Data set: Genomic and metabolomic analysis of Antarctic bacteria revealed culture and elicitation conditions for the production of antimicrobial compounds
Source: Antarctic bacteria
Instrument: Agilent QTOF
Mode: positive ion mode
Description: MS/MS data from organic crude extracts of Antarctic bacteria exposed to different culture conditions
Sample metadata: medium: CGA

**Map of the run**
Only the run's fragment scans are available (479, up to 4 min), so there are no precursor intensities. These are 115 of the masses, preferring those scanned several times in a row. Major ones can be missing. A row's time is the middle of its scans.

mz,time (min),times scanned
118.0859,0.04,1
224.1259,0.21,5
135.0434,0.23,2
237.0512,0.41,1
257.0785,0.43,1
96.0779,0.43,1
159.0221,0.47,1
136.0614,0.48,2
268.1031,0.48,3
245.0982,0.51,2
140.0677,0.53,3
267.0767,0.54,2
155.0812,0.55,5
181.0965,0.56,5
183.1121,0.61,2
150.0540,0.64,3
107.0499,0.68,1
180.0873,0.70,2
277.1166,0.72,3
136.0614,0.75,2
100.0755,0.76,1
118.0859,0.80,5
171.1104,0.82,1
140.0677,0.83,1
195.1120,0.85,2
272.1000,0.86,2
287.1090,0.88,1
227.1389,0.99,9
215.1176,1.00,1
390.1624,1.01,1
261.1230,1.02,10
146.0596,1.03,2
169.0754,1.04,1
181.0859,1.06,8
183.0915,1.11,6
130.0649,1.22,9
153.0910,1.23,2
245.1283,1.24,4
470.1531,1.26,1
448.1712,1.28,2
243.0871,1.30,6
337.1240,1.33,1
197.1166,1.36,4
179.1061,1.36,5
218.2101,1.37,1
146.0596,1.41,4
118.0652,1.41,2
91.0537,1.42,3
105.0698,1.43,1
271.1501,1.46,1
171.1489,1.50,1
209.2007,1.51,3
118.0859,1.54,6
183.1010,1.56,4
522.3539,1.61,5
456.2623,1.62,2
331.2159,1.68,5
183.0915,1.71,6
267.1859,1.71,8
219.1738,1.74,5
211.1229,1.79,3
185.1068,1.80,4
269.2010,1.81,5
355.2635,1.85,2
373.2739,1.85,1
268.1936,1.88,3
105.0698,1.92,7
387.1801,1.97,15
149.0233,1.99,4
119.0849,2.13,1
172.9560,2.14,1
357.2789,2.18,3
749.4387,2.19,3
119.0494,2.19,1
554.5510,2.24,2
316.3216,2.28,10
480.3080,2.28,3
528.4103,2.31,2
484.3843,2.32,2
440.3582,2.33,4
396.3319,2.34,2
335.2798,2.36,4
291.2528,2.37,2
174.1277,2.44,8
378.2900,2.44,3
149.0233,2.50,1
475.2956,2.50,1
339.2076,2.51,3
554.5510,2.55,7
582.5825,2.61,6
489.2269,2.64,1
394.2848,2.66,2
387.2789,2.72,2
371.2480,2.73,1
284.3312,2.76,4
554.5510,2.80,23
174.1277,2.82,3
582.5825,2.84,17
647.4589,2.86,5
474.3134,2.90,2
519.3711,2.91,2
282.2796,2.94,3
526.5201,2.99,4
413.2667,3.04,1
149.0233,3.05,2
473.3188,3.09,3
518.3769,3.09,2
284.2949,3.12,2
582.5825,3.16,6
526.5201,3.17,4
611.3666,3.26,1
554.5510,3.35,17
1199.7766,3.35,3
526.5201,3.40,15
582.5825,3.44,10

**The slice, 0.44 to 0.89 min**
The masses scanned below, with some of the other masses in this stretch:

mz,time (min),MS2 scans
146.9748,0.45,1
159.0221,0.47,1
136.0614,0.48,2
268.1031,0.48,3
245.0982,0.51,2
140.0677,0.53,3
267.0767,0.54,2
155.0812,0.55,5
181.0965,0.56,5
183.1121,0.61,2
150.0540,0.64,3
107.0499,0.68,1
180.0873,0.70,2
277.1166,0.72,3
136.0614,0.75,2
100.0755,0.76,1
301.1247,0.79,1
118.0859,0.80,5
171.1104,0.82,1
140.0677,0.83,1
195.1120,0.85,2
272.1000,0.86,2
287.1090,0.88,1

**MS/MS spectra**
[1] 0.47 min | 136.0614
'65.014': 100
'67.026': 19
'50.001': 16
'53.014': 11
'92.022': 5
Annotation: Ion formula C5H6N5+; adduct and structure open.
Peak formulas, by exact mass: 65.014: C3HN2+ (C2H5N3 lost); 53.014: C2HN2+ (C3H5N3 lost)

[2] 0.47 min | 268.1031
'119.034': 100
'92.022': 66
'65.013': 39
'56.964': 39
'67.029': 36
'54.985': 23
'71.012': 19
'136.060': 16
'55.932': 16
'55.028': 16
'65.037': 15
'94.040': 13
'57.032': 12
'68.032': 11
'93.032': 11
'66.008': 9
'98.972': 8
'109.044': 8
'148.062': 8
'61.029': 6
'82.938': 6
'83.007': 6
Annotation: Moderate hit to Adenosine, Nc1ncnc2c1ncn2C1OC(CO)C(O)C1O; C10H13N5O4 as [M+H]+. The formula is firmer than the structure. Belongs to Purine nucleosides.
Peak formulas, by exact mass: 71.012: C3H3O2+; 67.029: C3H3N2+; 65.013: C3HN2+; 55.028: C2H3N2+

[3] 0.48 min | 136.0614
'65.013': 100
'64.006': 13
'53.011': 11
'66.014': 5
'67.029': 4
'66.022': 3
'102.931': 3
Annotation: Ion formula C5H6N5+; adduct and structure open.
Peak formulas, by exact mass: 67.029: C3H3N2+ (C2H3N3 lost); 65.013: C3HN2+ (C2H5N3 lost)

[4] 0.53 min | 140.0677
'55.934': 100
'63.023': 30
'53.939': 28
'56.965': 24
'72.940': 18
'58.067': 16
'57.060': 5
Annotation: Reads as inorganic or metal-containing ion.

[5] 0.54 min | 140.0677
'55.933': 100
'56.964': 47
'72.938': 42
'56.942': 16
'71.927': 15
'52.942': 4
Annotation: Reads as inorganic or metal-containing ion.

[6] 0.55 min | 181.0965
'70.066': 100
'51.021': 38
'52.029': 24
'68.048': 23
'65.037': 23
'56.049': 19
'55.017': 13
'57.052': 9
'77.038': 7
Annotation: Ion formula C9H13N2O2+; adduct and structure open.
Peak formulas, by exact mass: 77.038: C6H5+; 70.066: C4H8N+; 68.048: C4H6N+; 65.037: C5H5+; 56.049: C3H6N+; 55.017: C3H3O+; 51.021: C4H3+

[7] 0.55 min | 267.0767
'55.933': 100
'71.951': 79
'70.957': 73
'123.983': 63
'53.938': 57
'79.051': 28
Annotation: Best ion formula, uncertain: C15H11N2O3+. A better scan would help confirm this. Some main peaks are unassigned, so the spectrum may be mixed.

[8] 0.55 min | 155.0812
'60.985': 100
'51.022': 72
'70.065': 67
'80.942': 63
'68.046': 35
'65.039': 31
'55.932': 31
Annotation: C7H11N2O2+; most likely C7H10N2O2 as [M+H]+. No structure assigned. Some main peaks are unassigned, so the spectrum may be mixed.

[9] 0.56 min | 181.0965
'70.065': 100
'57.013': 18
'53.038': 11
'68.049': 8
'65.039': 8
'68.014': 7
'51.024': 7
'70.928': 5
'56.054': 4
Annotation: Ion formula C9H13N2O2+; adduct and structure open.
Peak formulas, by exact mass: 70.065: C4H8N+; 68.049: C4H6N+; 68.014: C3H2NO+; 65.039: C5H5+; 53.038: C4H5+; 51.024: C4H3+

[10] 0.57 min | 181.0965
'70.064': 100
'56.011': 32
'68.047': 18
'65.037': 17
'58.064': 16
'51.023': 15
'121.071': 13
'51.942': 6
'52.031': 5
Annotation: Ion formula C9H13N2O2+; adduct and structure open.
Peak formulas, by exact mass: 70.064: C4H8N+; 65.037: C5H5+; 58.064: C3H8N+; 51.023: C4H3+

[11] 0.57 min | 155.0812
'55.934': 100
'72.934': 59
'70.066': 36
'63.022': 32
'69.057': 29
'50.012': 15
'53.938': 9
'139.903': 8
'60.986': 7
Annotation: Ion formula C7H11N2O2+; adduct and structure open. A better scan would help confirm this. Some main peaks are unassigned, so the spectrum may be mixed.

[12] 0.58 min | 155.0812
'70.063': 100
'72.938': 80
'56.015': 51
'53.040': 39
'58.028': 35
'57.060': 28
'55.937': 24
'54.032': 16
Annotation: Best ion formula, uncertain: C7H11N2O2+. Some main peaks are unassigned, so the spectrum may be mixed.

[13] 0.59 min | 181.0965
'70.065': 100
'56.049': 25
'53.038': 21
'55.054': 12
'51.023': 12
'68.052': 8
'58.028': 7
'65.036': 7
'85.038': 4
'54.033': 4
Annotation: Ion formula C9H13N2O2+; adduct and structure open.
Peak formulas, by exact mass: 70.065: C4H8N+; 58.028: C2H4NO+; 56.049: C3H6N+; 55.054: C4H7+; 53.038: C4H5+; 51.023: C4H3+

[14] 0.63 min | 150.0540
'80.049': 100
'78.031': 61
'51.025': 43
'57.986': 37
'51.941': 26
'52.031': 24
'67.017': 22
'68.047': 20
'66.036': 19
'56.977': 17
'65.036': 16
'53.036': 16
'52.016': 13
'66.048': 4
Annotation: Best ion formula, uncertain: C8H8NO2+. Some main peaks are unassigned, so the spectrum may be mixed.

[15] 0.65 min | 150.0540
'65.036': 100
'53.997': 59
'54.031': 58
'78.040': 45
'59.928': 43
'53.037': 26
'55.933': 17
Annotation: Best ion formula, uncertain: C8H8NO2+. A better scan would help confirm this. Some main peaks are unassigned, so the spectrum may be mixed.

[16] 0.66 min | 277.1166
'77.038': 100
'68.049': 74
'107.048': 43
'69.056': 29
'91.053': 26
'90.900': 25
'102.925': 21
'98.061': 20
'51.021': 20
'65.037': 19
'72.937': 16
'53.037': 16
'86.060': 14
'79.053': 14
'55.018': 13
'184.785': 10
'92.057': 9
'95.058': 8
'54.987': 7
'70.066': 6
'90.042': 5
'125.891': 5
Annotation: Tentatively cyclo(3-Hydroxy-Pro-Tyr), O=C1NC(Cc2ccc(O)cc2)C(=O)N2CC(O)CC12 or a related isomer (C14H16N2O4, [M+H]+). Class: Carboxylic acids and derivatives.
Peak formulas, by exact mass: 107.048: C7H7O+; 98.061: C5H8NO+; 95.058: C5H7N2+; 91.053: C7H7+; 86.060: C4H8NO+; 79.053: C6H7+; 77.038: C6H5+; 70.066: C4H8N+; 68.049: C4H6N+; 55.018: C3H3O+; 53.037: C4H5+; 51.021: C4H3+

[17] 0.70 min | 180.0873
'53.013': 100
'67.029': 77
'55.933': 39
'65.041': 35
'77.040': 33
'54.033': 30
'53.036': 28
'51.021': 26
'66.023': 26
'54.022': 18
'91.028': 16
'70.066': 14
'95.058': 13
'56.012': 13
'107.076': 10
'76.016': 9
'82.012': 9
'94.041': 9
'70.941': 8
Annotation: Best ion formula, uncertain: C7H10N5O+.
Ranked candidates for C7H9N5O [M+H]+: 8% 3-(1H-tetrazol-5-ylamino)cyclohex-2-en-1-one, O=C1C=C(Nc2nnn[nH]2)CCC1; 4% CN(C)c1nc2nc[nH]c2c(=O)[nH]1; 4% Cn1cnc2c1c(O)nc(=N)n2C; 84% none of these
Peak formulas, by exact mass: 95.058: C5H7N2+ (C2H3N3O lost); 94.041: C4H4N3+ (C3H6N2O lost); 91.028: C5H3N2+ (C2H7N3O lost); 70.066: C4H8N+; 67.029: C3H3N2+; 56.012: C2H2NO+; 54.033: C3H4N+; 53.013: C2HN2+

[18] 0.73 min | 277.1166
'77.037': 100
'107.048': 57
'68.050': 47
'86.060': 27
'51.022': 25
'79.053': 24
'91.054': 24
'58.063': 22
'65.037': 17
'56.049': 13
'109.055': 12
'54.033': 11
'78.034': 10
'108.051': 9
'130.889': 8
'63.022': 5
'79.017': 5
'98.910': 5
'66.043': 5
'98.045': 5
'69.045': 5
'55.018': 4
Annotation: Tentatively cyclo(3-Hydroxy-Pro-Tyr), O=C1NC(Cc2ccc(O)cc2)C(=O)N2CC(O)CC12 or a related isomer (C14H16N2O4, [M+H]+). Class: Carboxylic acids and derivatives.
Peak formulas, by exact mass: 107.048: C7H7O+; 91.054: C7H7+; 86.060: C4H8NO+; 79.053: C6H7+; 79.017: C5H3O+; 78.034: C5H4N+; 77.037: C6H5+; 69.045: C3H5N2+; 68.050: C4H6N+; 65.037: C5H5+; 63.022: C5H3+; 56.049: C3H6N+; 55.018: C3H3O+; 54.033: C3H4N+; 51.022: C4H3+

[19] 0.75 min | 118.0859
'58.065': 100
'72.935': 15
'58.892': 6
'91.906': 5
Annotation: Ion formula C5H12NO2+; adduct and structure open.
Peak formulas, by exact mass: 58.065: C3H8N+ (C2H4O2 lost)

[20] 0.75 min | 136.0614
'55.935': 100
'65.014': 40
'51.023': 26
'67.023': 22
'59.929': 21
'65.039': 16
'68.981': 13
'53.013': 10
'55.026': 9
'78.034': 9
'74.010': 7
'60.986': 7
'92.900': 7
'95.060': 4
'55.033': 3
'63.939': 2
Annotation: Ion formula C5H6N5+; adduct and structure open. Some main peaks are unassigned, so the spectrum may be mixed.

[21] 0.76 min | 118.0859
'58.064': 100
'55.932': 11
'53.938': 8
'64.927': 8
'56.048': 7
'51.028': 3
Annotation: Ion formula C5H12NO2+; adduct and structure open.
Peak formulas, by exact mass: 58.064: C3H8N+ (C2H4O2 lost); 56.048: C3H6N+ (C2H6O2 lost)

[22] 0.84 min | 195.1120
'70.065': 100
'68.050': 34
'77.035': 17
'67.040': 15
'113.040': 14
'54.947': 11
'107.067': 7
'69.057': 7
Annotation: [M+H]+ of C10H14N2O2; probably O=C1C2CCCN2C(=O)C2CCCN12 or a near isomer.
Peak formulas, by exact mass: 70.065: C4H8N+; 68.050: C4H6N+

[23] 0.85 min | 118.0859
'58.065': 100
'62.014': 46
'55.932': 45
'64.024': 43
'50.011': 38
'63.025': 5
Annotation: Ion formula C5H12NO2+; adduct and structure open.

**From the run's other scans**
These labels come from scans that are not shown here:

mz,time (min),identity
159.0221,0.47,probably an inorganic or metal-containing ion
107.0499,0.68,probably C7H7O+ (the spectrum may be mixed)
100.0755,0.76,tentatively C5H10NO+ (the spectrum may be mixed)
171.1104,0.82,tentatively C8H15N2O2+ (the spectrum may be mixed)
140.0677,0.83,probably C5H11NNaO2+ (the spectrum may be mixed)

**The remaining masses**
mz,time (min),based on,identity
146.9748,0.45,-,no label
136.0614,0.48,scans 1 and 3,C5H6N5+
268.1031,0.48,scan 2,"tentatively Adenosine or an isomer, C10H13N5O4 [M+H]+"
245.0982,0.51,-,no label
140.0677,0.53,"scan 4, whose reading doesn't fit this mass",no label
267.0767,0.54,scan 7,tentatively C15H11N2O3+ (the spectrum may be mixed)
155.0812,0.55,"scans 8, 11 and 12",probably C7H10N2O2 [M+H]+ (the spectrum may be mixed)
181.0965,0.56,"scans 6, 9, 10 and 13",C9H13N2O2+
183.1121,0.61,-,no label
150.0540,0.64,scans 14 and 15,tentatively C8H8NO2+ (the spectrum may be mixed)
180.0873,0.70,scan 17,tentatively C7H10N5O+
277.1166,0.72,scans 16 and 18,"tentatively cyclo(3-Hydroxy-Pro-Tyr) or an isomer, C14H16N2O4 [M+H]+"
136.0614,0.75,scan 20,probably C5H6N5+ (the spectrum may be mixed)
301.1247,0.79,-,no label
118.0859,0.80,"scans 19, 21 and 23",C5H12NO2+
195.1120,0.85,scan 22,"likely O=C1C2CCCN2C(=O)C2CCCN12 or an isomer, C10H14N2O2 [M+H]+"
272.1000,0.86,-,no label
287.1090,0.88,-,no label